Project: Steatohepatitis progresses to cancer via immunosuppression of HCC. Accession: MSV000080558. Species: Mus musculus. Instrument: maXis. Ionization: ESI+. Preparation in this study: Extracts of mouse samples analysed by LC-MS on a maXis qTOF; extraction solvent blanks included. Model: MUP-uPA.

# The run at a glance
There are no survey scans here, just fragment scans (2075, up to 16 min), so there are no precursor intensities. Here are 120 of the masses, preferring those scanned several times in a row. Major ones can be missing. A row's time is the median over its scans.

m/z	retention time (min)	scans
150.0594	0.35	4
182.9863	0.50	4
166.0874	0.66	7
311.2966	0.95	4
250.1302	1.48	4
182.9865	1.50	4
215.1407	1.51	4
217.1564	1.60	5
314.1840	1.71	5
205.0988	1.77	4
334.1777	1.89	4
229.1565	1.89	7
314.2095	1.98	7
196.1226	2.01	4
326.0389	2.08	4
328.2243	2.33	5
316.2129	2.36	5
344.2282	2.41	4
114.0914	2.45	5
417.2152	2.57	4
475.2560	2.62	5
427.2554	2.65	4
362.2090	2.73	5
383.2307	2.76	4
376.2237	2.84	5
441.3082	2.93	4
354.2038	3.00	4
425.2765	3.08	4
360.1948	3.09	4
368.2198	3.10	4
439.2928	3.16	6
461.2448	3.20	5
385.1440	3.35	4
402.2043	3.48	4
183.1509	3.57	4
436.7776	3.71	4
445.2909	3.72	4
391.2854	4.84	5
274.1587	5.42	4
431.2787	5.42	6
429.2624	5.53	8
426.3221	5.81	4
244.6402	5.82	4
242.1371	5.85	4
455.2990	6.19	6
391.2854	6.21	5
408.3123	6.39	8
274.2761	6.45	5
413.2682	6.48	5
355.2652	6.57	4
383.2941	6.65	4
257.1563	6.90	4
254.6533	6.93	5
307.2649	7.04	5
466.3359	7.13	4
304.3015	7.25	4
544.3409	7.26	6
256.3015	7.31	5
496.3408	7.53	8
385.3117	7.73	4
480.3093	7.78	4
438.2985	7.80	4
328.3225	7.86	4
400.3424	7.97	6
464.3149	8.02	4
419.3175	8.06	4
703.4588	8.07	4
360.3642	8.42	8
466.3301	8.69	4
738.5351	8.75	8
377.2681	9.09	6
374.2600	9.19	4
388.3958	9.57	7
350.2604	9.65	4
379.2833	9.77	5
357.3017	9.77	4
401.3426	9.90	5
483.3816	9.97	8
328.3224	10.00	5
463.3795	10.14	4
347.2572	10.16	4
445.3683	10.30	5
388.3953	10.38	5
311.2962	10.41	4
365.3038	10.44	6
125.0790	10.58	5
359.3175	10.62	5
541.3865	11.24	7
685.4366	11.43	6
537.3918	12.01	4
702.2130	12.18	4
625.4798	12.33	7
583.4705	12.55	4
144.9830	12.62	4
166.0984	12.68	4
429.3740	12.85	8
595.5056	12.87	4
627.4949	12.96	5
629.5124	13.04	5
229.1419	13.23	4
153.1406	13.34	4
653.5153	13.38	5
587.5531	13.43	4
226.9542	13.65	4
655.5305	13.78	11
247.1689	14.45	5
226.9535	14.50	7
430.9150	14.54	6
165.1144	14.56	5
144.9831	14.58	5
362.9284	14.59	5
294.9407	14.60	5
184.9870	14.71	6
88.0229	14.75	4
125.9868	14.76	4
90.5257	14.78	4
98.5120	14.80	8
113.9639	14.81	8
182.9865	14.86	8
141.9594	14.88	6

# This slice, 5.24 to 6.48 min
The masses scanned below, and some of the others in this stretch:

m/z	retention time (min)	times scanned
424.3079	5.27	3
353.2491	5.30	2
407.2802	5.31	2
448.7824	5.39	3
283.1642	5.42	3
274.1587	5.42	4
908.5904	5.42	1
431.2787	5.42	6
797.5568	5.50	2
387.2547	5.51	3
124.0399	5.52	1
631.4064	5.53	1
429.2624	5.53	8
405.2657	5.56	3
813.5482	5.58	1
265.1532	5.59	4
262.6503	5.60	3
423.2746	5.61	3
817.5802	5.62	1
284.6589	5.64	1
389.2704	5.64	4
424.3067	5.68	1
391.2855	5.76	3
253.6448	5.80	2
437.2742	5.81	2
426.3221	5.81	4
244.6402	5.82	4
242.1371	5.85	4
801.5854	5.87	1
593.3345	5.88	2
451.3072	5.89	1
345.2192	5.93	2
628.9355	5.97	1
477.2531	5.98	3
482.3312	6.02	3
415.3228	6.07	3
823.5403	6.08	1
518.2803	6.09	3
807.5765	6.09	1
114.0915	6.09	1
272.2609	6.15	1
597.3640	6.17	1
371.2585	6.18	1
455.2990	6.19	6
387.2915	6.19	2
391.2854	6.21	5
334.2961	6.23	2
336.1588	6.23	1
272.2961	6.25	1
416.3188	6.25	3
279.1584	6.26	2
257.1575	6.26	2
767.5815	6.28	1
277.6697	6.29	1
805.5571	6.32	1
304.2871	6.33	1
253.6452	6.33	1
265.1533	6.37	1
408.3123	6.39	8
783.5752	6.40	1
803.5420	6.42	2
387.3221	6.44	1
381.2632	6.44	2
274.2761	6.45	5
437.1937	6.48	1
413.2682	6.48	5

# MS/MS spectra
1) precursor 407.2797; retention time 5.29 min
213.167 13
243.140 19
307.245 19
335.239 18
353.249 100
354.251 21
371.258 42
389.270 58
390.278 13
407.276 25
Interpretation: [M+H]+ of C24H38O5. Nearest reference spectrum 3-alpha-7-beta-12-keto, CC(CCC(=O)O)C1CCC2C3C(O)CC4CC(O)CCC4(C)C3CC(=O)C12C; the fit is partial, so an isomer is as likely.
Annotated peaks: 407.276 C24H39O5+ (precursor); 389.270 C24H37O4+ (loss of H2O); 371.258 C24H35O3+ (loss of 2 H2O); 353.249 C24H33O2+ (loss of 3 H2O); 335.239 C24H31O+; 307.245 C16H35O5+

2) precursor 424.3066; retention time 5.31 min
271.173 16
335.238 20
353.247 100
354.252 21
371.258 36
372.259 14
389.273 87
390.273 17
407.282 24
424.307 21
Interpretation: Elutes with scan 1, and the two masses fit one molecule, C24H38O5, as [M+H]+ there and [M+NH4]+ here. [M+NH4]+ of C24H38O5; probably 3-alpha-7-beta-12-keto, CC(CCC(=O)O)C1CCC2C3C(O)CC4CC(O)CCC4(C)C3CC(=O)C12C or a near isomer. (p = 0.85).
Annotated peaks: 424.307 C24H42NO5+ (precursor); 407.282 C24H39O5+ (loss of NH3); 371.258 C24H35O3+ (loss of 2 H2O + NH3); 353.247 C24H33O2+; 335.238 C24H31O+
Candidates for C24H38O5 [M+NH4]+, with the chance of each: 3-alpha-7-beta-12-keto, CC(CCC(=O)O)C1CCC2C3C(O)CC4CC(O)CCC4(C)C3CC(=O)C12C: 47%; 3alpha,12beta-Dihydroxy-11-oxo-5beta-cholan-24-oic Acid, CC(CCC(=O)O)C1CCC2C3CCC4CC(O)CCC4(C)C3C(=O)C(O)C12C: 3%; other: 50%

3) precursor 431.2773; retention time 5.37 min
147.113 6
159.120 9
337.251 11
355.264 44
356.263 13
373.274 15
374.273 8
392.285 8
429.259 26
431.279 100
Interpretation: Ion formula C24H40NaO5+; adduct and structure open. (p = 0.93)

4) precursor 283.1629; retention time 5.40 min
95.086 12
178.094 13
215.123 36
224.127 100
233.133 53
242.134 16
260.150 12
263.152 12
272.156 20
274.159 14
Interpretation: Best ion formula, uncertain: C12H24N2NaO4+. A better scan would help confirm this. (p = 0.71).
Annotated peaks: 242.134 C10H21NNaO4+ (loss of C2H3N); 215.123 C9H20NaO4+ (loss of C3H4N2); 95.086 C7H11+

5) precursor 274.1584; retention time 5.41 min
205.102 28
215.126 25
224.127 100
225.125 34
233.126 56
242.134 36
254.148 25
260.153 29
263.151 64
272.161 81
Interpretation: Precursor loses CH4O to 242.134.

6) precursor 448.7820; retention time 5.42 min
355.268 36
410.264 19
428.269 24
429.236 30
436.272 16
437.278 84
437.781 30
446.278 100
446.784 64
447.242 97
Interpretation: Unassigned.

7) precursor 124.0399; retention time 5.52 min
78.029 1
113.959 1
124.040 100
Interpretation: Ion formula C6H6NO2+; adduct and structure open. A better scan would help confirm this.

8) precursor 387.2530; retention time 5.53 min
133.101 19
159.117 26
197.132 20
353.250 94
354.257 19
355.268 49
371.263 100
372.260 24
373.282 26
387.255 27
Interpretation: Best ion formula, uncertain: C24H35O4+.

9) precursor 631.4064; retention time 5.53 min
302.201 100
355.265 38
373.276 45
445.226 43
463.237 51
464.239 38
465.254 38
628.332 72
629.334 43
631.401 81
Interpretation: Unknown.

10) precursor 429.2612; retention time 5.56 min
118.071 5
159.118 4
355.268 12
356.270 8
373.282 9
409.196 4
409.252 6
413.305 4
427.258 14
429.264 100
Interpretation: Best ion formula, uncertain: C24H38NaO5+. A better scan would help confirm this.

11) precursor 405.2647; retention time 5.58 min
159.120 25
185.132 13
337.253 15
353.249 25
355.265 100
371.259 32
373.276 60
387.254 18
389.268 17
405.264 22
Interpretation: Ion formula C24H37O5+; adduct and structure open.

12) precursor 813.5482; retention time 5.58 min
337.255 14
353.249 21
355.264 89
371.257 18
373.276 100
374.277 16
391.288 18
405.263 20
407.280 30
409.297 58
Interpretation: Best ion formula, uncertain: C48H77O10+. This ion alone may not settle the call. (p = 0.86).
Annotated peaks: 409.297 C24H41O5+; 407.280 C24H39O5+; 405.263 C24H37O5+; 391.288 C24H39O4+; 373.276 C24H37O3+; 371.257 C24H35O3+; 355.264 C24H35O2+; 353.249 C24H33O2+

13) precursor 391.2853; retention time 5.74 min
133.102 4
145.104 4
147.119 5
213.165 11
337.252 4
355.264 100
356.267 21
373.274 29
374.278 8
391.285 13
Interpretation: Level 2: cholic acid | C24H40O5 | [M+H-H2O]+ | C(C)(CCC(=O)O)C1CCC2C3C(O)CC4CC(O)CCC4(C)C3CC(O)C12C Could also be CC(CCC(=O)O)C1CCC2(O)C3C(O)CC4CC(O)CCC4(C)C3CCC12C.
Annotated peaks: 391.285 C24H39O4+ (precursor); 373.274 C24H37O3+ (loss of H2O); 355.264 C24H35O2+ (loss of 2 H2O); 337.252 C24H33O+ (loss of 3 H2O); 213.165 C16H21+; 133.102 C10H13+

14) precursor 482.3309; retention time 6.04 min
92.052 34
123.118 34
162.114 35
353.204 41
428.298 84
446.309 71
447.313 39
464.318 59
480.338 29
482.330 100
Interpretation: [M+H]+ of C27H47NO4S; a weak lead is CSCCNC(=O)CCC(C)C1CCC2C3C(O)CC4CC(O)CCC4(C)C3CC(O)C12C or something close to it. A better scan would help confirm this. (p = 0.52).
Annotated peaks: 482.330 C27H48NO4S+ (precursor); 464.318 C27H46NO3S+ (loss of H2O); 446.309 C27H44NO2S+ (loss of 2 H2O); 428.298 C27H42NOS+ (loss of 3 H2O); 162.114 C7H16NO3+; 123.118 C9H15+; 92.052 C3H10NS+
Candidates for C27H47NO4S [M+H]+, with the chance of each: CSCCNC(=O)CCC(C)C1CCC2C3C(O)CC4CC(O)CCC4(C)C3CC(O)C12C: 37%; CSCCNC(=O)CCC(C)C1CCC2C3C(O)C(O)C4CC(O)CCC4(C)C3CCC12C: 11%; other: 52%

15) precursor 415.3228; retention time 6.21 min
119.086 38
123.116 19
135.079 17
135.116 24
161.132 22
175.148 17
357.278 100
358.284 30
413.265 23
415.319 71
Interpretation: Best ion formula, uncertain: C27H43O3+. A better scan would help confirm this. (p = 0.88).
Annotated peaks: 415.319 C27H43O3+ (precursor); 357.278 C24H37O2+ (loss of C3H6O); 175.148 C13H19+; 161.132 C12H17+; 135.116 C10H15+; 135.079 C9H11O+; 123.116 C9H15+; 119.086 C9H11+

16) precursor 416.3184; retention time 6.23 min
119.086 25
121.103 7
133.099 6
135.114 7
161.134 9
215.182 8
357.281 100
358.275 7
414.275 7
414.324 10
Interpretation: Best ion formula, uncertain: C26H42NO3+. A better scan would help confirm this. (p = 0.88).
Annotated peaks: 358.275 C23H36NO2+ (loss of C3H6O); 357.281 C24H37O2+ (loss of C2H5NO); 161.134 C12H17+; 121.103 C9H13+; 119.086 C9H11+

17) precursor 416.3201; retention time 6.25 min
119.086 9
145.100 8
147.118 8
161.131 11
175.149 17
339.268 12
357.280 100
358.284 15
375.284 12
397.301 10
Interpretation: Best ion formula, uncertain: C26H42NO3+. A better scan would help confirm this. (p = 0.78).
Annotated peaks: 357.280 C24H37O2+ (loss of C2H5NO); 339.268 C24H35O+ (loss of C2H7NO2); 175.149 C13H19+; 161.131 C12H17+; 147.118 C11H15+; 145.100 C11H13+; 119.086 C9H11+

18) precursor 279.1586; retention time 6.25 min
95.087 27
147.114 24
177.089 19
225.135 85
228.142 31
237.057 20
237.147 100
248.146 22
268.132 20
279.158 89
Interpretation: Best ion formula, uncertain: C14H24NaO4+. This ion alone may not settle the call.

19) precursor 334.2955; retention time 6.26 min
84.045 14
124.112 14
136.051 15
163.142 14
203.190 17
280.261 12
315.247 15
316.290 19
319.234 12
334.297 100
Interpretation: Best ion formula, uncertain: C18H40NO4+. A better scan would help confirm this.

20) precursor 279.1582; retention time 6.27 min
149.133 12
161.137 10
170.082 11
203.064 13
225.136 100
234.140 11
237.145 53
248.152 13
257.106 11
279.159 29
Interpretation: Best ion formula, uncertain: C14H24NaO4+. This ion alone may not settle the call. Much of the strong signal is not assigned to this ion.

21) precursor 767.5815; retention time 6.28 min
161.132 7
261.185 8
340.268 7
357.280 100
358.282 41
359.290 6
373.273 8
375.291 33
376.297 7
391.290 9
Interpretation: [M+H]+ of C48H78O7; a weak lead is CC(CCC(=O)OC1CCC2(C)C(C1)CC(O)C1C2CCC2(C)C(C(C)CCC(=O)O)CCC12)C1CCC2C3C(O)CC4CC(O)CCC4(C)C3CCC12C or something close to it. (p = 0.52).
Annotated peaks: 375.291 C24H39O3+; 373.273 C24H37O3+; 357.280 C24H37O2+; 261.185 C17H25O2+; 161.132 C12H17+

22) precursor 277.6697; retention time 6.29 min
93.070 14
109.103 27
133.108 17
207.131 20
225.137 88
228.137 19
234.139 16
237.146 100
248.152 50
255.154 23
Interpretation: Unassigned.

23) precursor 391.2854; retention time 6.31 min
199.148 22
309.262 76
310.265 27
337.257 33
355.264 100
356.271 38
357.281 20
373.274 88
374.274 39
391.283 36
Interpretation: Tentatively 12-Ketolithocholic acid, CC(CCC(=O)O)C1CCC2C3CCC4CC(O)CCC4(C)C3CC(=O)C12C (C24H38O4, [M+H]+). (p = 0.51). Likely class: Steroids and steroid derivatives.
Annotated peaks: 391.283 C24H39O4+ (precursor); 373.274 C24H37O3+ (loss of H2O); 355.264 C24H35O2+ (loss of 2 H2O); 199.148 C15H19+
Candidates for C24H38O4 [M+H]+, with the chance of each: 12-Ketolithocholic acid, CC(CCC(=O)O)C1CCC2C3CCC4CC(O)CCC4(C)C3CC(=O)C12C: 51%; CC(CCC(=O)O)C1CCC2C3CCC4CCCCC4(C)C3C(=O)C(O)C12C: 7%; 3beta-Hydroxy-11-oxo-5beta-cholan-24-oic Acid, CC(CCC(=O)O)C1CCC2C3CCC4CC(O)CCC4(C)C3C(=O)CC12C: 4%; 3a,7k-chenodeoxy-cholic-acid, CC(CCC(=O)O)C1CCC2C3C(=O)CC4CC(O)CCC4(C)C3CCC12C: 4%; 7beta-Hydroxy-12-oxo-5beta-cholan-24-oic Acid, CC(CCC(=O)O)C1CCC2C3C(O)CC4CCCCC4(C)C3CC(=O)C12C: 4%; other: 30%

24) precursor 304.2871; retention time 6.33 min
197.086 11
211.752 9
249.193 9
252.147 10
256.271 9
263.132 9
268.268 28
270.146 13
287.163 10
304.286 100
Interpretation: Best ion formula, uncertain: C17H38NO3+. A better scan would help confirm this.

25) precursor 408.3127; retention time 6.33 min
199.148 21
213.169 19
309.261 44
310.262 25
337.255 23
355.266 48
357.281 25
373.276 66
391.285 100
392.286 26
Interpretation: [M+NH4]+ of C24H38O4; probably 12-Ketolithocholic acid, CC(CCC(=O)O)C1CCC2C3CCC4CC(O)CCC4(C)C3CC(=O)C12C or a near isomer. (p = 0.78).
Annotated peaks: 391.285 C24H39O4+ (loss of NH3); 373.276 C24H37O3+ (loss of H2O + NH3); 355.266 C24H35O2+ (loss of 2 H2O + NH3); 337.255 C24H33O+; 199.148 C15H19+
Candidates for C24H38O4 [M+NH4]+, with the chance of each: 12-Ketolithocholic acid, CC(CCC(=O)O)C1CCC2C3CCC4CC(O)CCC4(C)C3CC(=O)C12C: 46%; 3a,7k-chenodeoxy-cholic-acid, CC(CCC(=O)O)C1CCC2C3C(=O)CC4CC(O)CCC4(C)C3CCC12C: 7%; 3beta-Hydroxy-11-oxo-5beta-cholan-24-oic Acid, CC(CCC(=O)O)C1CCC2C3CCC4CC(O)CCC4(C)C3C(=O)CC12C: 4%; CC(CCC(=O)O)C1CCC2C3CCC4CCCCC4(C)C3C(=O)C(O)C12C: 3%; other: 40%

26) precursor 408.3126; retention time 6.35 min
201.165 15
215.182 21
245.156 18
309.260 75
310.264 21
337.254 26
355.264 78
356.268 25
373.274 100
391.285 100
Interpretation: Tentatively 12-Ketolithocholic acid, CC(CCC(=O)O)C1CCC2C3CCC4CC(O)CCC4(C)C3CC(=O)C12C (C24H38O4, [M+NH4]+). (p = 0.56).
Annotated peaks: 391.285 C24H39O4+ (loss of NH3); 373.274 C24H37O3+ (loss of H2O + NH3); 355.264 C24H35O2+ (loss of 2 H2O + NH3); 337.254 C24H33O+; 309.260 C23H33+; 201.165 C15H21+
Candidates for C24H38O4 [M+NH4]+, with the chance of each: 12-Ketolithocholic acid, CC(CCC(=O)O)C1CCC2C3CCC4CC(O)CCC4(C)C3CC(=O)C12C: 56%; 7beta-Hydroxy-12-oxo-5beta-cholan-24-oic Acid, CC(CCC(=O)O)C1CCC2C3C(O)CC4CCCCC4(C)C3CC(=O)C12C: 7%; 3a,7k-chenodeoxy-cholic-acid, CC(CCC(=O)O)C1CCC2C3C(=O)CC4CC(O)CCC4(C)C3CCC12C: 6%; other: 31%

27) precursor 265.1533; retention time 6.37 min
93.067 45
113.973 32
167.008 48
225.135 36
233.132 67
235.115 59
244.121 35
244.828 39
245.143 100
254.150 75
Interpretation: Best ion formula, uncertain: C14H21N2O3+. The call may need more than this one scan. Much of the strong signal is not assigned to this ion.

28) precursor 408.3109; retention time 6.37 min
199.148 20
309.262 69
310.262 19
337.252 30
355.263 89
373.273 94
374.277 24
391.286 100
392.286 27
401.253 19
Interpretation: [M+NH4]+ of C24H38O4; probably 12-Ketolithocholic acid, CC(CCC(=O)O)C1CCC2C3CCC4CC(O)CCC4(C)C3CC(=O)C12C or a near isomer. (p = 0.79).
Annotated peaks: 391.286 C24H39O4+ (loss of NH3); 373.273 C24H37O3+ (loss of H2O + NH3); 355.263 C24H35O2+ (loss of 2 H2O + NH3); 337.252 C24H33O+; 199.148 C15H19+
Candidates for C24H38O4 [M+NH4]+, with the chance of each: 12-Ketolithocholic acid, CC(CCC(=O)O)C1CCC2C3CCC4CC(O)CCC4(C)C3CC(=O)C12C: 47%; 3a,7k-chenodeoxy-cholic-acid, CC(CCC(=O)O)C1CCC2C3C(=O)CC4CC(O)CCC4(C)C3CCC12C: 7%; 3beta-Hydroxy-11-oxo-5beta-cholan-24-oic Acid, CC(CCC(=O)O)C1CCC2C3CCC4CC(O)CCC4(C)C3C(=O)CC12C: 4%; CC(CCC(=O)O)C1CCC2C3CCC4CCCCC4(C)C3C(=O)C(O)C12C: 3%; other: 39%

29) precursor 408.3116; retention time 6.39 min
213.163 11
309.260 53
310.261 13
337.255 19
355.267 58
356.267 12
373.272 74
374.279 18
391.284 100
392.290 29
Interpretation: [M+NH4]+ of C24H38O4; probably 12-Ketolithocholic acid, CC(CCC(=O)O)C1CCC2C3CCC4CC(O)CCC4(C)C3CC(=O)C12C or a near isomer. (p = 0.78). Likely class: Steroids and steroid derivatives.
Annotated peaks: 391.284 C24H39O4+ (loss of NH3); 373.272 C24H37O3+ (loss of H2O + NH3); 337.255 C24H33O+; 309.260 C23H33+; 213.163 C16H21+
Candidates for C24H38O4 [M+NH4]+, with the chance of each: 12-Ketolithocholic acid, CC(CCC(=O)O)C1CCC2C3CCC4CC(O)CCC4(C)C3CC(=O)C12C: 46%; 3a,7k-chenodeoxy-cholic-acid, CC(CCC(=O)O)C1CCC2C3C(=O)CC4CC(O)CCC4(C)C3CCC12C: 7%; 3beta-Hydroxy-11-oxo-5beta-cholan-24-oic Acid, CC(CCC(=O)O)C1CCC2C3CCC4CC(O)CCC4(C)C3C(=O)CC12C: 4%; CC(CCC(=O)O)C1CCC2C3CCC4CCCCC4(C)C3C(=O)C(O)C12C: 3%; other: 40%

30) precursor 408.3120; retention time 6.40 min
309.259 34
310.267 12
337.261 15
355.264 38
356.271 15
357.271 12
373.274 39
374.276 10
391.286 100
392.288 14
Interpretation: [M+NH4]+ of C24H38O4; a weak lead is 12-Ketolithocholic acid, CC(CCC(=O)O)C1CCC2C3CCC4CC(O)CCC4(C)C3CC(=O)C12C or something close to it. (p = 0.56). Likely class: Steroids and steroid derivatives.
Annotated peaks: 391.286 C24H39O4+ (loss of NH3); 373.274 C24H37O3+ (loss of H2O + NH3); 355.264 C24H35O2+ (loss of 2 H2O + NH3); 309.259 C23H33+
Candidates for C24H38O4 [M+NH4]+, with the chance of each: 12-Ketolithocholic acid, CC(CCC(=O)O)C1CCC2C3CCC4CC(O)CCC4(C)C3CC(=O)C12C: 7%; 3beta-Hydroxy-11-oxo-5beta-cholan-24-oic Acid, CC(CCC(=O)O)C1CCC2C3CCC4CC(O)CCC4(C)C3C(=O)CC12C: 4%; CC(CCC(=O)O)C1CCC2C3CCC4CCCCC4(C)C3C(=O)C(O)C12C: 3%; other: 86%

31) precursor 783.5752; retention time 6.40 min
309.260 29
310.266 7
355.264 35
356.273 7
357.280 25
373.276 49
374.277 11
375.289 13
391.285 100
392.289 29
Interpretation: Best ion formula, uncertain: C48H79O8+. The call may need more than this one scan. (p = 0.53).
Annotated peaks: 391.285 C24H39O4+; 375.289 C24H39O3+; 373.276 C24H37O3+; 357.280 C24H37O2+; 355.264 C24H35O2+; 309.260 C23H33+
Candidates for C48H78O8 [M+H]+, with the chance of each: CC(CCC(=O)O)C1CCC2C3C(O)CC4CC(OC(=O)CCC(C)C5CCC6C7C(O)CC8CC(O)CCC8(C)C7CC(O)C56C)CCC4(C)C3CCC12C: 17%; CC(CCC(=O)OC1CCC2(C)C(C1)CC(O)C1C2CC(O)C2(C)C(C(C)CCC(=O)O)CCC12)C1CCC2C3CCC4CC(O)CCC4(C)C3CC(O)C12C: 4%; CC(CCC(=O)OC1CCC2(C)C(C1)CC(O)C1C2CC(O)C2(C)C(C(C)CCC(=O)O)CCC12)C1CCC2C3C(O)CC4CC(O)CCC4(C)C3CCC12C: 3%; other: 76%

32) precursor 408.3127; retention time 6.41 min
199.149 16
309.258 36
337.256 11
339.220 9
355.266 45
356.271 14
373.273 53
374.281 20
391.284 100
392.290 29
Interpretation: [M+NH4]+ of C24H38O4; probably 12-Ketolithocholic acid, CC(CCC(=O)O)C1CCC2C3CCC4CC(O)CCC4(C)C3CC(=O)C12C or a near isomer. (p = 0.79).
Annotated peaks: 391.284 C24H39O4+ (loss of NH3); 373.273 C24H37O3+ (loss of H2O + NH3); 355.266 C24H35O2+ (loss of 2 H2O + NH3); 309.258 C23H33+; 199.149 C15H19+
Candidates for C24H38O4 [M+NH4]+, with the chance of each: 12-Ketolithocholic acid, CC(CCC(=O)O)C1CCC2C3CCC4CC(O)CCC4(C)C3CC(=O)C12C: 47%; 3a,7k-chenodeoxy-cholic-acid, CC(CCC(=O)O)C1CCC2C3C(=O)CC4CC(O)CCC4(C)C3CCC12C: 7%; 3beta-Hydroxy-11-oxo-5beta-cholan-24-oic Acid, CC(CCC(=O)O)C1CCC2C3CCC4CC(O)CCC4(C)C3C(=O)CC12C: 4%; CC(CCC(=O)O)C1CCC2C3CCC4CCCCC4(C)C3C(=O)C(O)C12C: 3%; other: 39%

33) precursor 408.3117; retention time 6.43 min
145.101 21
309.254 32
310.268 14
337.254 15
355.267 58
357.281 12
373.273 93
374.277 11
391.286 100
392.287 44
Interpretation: Tentatively 12-Ketolithocholic acid, CC(CCC(=O)O)C1CCC2C3CCC4CC(O)CCC4(C)C3CC(=O)C12C (C24H38O4, [M+NH4]+). (p = 0.50). Likely class: Steroids and steroid derivatives. A better scan would help confirm this.
Annotated peaks: 391.286 C24H39O4+ (loss of NH3); 373.273 C24H37O3+ (loss of H2O + NH3); 337.254 C24H33O+; 145.101 C11H13+
Candidates for C24H38O4 [M+NH4]+, with the chance of each: 12-Ketolithocholic acid, CC(CCC(=O)O)C1CCC2C3CCC4CC(O)CCC4(C)C3CC(=O)C12C: 50%; 7beta-Hydroxy-12-oxo-5beta-cholan-24-oic Acid, CC(CCC(=O)O)C1CCC2C3C(O)CC4CCCCC4(C)C3CC(=O)C12C: 8%; 3a,7k-chenodeoxy-cholic-acid, CC(CCC(=O)O)C1CCC2C3C(=O)CC4CC(O)CCC4(C)C3CCC12C: 6%; 3beta-Hydroxy-11-oxo-5beta-cholan-24-oic Acid, CC(CCC(=O)O)C1CCC2C3CCC4CC(O)CCC4(C)C3C(=O)CC12C: 6%; other: 30%

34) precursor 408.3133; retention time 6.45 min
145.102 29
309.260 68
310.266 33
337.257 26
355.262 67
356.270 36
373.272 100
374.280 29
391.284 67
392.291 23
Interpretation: Tentatively 12-Ketolithocholic acid, CC(CCC(=O)O)C1CCC2C3CCC4CC(O)CCC4(C)C3CC(=O)C12C (C24H38O4, [M+NH4]+). (p = 0.54). Likely class: Steroids and steroid derivatives.
Annotated peaks: 391.284 C24H39O4+ (loss of NH3); 373.272 C24H37O3+ (loss of H2O + NH3); 355.262 C24H35O2+ (loss of 2 H2O + NH3); 309.260 C23H33+; 145.102 C11H13+
Candidates for C24H38O4 [M+NH4]+, with the chance of each: 12-Ketolithocholic acid, CC(CCC(=O)O)C1CCC2C3CCC4CC(O)CCC4(C)C3CC(=O)C12C: 54%; 7beta-Hydroxy-12-oxo-5beta-cholan-24-oic Acid, CC(CCC(=O)O)C1CCC2C3C(O)CC4CCCCC4(C)C3CC(=O)C12C: 9%; 3a,7k-chenodeoxy-cholic-acid, CC(CCC(=O)O)C1CCC2C3C(=O)CC4CC(O)CCC4(C)C3CCC12C: 6%; 3beta-Hydroxy-11-oxo-5beta-cholan-24-oic Acid, CC(CCC(=O)O)C1CCC2C3CCC4CC(O)CCC4(C)C3C(=O)CC12C: 6%; other: 25%

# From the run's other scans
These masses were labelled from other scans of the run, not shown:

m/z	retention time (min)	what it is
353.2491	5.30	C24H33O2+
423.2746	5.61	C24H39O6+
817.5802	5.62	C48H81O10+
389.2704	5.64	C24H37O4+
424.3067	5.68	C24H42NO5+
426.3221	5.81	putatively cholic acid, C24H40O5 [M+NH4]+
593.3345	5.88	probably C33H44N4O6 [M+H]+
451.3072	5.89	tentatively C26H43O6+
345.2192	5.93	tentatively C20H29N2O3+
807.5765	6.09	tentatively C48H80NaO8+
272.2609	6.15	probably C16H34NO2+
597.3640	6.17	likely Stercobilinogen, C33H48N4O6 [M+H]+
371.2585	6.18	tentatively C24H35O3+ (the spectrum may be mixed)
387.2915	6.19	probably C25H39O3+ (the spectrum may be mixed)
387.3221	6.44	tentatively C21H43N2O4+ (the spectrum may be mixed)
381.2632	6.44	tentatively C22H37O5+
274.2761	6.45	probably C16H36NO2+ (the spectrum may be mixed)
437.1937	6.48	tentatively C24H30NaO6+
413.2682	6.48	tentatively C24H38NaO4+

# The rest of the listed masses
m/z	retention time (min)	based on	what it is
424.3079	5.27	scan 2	likely 3-alpha-7-beta-12-keto or an isomer, C24H38O5 [M+NH4]+
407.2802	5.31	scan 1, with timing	probably [M+H]+ of the molecule that gives 424.3079 (likely 3-alpha-7-beta-12-keto or an isomer)
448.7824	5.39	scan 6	unassigned
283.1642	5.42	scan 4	tentatively C12H24N2NaO4+
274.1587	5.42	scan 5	unassigned
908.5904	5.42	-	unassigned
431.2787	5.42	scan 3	C24H40NaO5+
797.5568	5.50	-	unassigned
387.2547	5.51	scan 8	tentatively C24H35O4+
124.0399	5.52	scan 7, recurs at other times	probably C6H6NO2+ (perhaps background, or a peak's tail)
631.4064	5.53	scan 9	unassigned
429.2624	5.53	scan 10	tentatively C24H38NaO5+
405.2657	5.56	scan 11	probably C24H37O5+
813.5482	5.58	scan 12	tentatively C48H77O10+
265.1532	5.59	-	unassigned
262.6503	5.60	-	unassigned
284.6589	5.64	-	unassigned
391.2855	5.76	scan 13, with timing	probably [M+H-H2O]+ of the molecule that gives 426.3221 (putatively cholic acid)
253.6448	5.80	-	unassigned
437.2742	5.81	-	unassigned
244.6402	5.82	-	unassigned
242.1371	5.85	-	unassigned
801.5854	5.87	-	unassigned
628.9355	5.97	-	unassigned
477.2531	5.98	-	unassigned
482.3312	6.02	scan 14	tentatively CSCCNC(=O)CCC(C)C1CCC2C3C(O)CC4CC(O)CCC4(C)C3CC(O)C12C or an isomer, C27H47NO4S [M+H]+
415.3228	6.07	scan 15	tentatively C27H43O3+
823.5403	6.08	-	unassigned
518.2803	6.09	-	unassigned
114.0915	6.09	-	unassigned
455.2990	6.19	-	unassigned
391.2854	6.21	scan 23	tentatively 12-Ketolithocholic acid, C24H38O4 [M+H]+
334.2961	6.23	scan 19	tentatively C18H40NO4+
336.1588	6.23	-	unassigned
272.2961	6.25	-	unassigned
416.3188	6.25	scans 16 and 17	tentatively C26H42NO3+
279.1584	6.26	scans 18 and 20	tentatively C14H24NaO4+
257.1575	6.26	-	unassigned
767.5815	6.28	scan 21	tentatively CC(CCC(=O)OC1CCC2(C)C(C1)CC(O)C1C2CCC2(C)C(C(C)CCC(=O)O)CCC12)C1CCC2C3C(O)CC4CC(O)CCC4(C)C3CCC12C or an isomer, C48H78O7 [M+H]+
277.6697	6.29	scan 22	unassigned
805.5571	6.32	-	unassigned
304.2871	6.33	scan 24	tentatively C17H38NO3+
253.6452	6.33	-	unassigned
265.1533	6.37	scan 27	tentatively C14H21N2O3+ (the spectrum may be mixed)
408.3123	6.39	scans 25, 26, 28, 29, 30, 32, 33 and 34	likely 12-Ketolithocholic acid or an isomer, C24H38O4 [M+NH4]+
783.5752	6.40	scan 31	tentatively C48H79O8+
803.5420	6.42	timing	probably [2M+Na]+ of the molecule that gives 408.3123 (likely 12-Ketolithocholic acid or an isomer)

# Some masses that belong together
- At 5.27 min, 2 masses probably come from one molecule, likely 3-alpha-7-beta-12-keto or an isomer (C24H38O5): 424.3079 [M+NH4]+ and 407.2802 [M+H]+.
- At 5.81 min, 2 masses probably come from one molecule, putatively cholic acid (C24H40O5): 426.3221 [M+NH4]+ and 391.2855 [M+H-H2O]+.
- At 6.39 min, 2 masses probably come from one molecule, likely 12-Ketolithocholic acid or an isomer (C24H38O4): 408.3123 [M+NH4]+ and 803.5420 [2M+Na]+.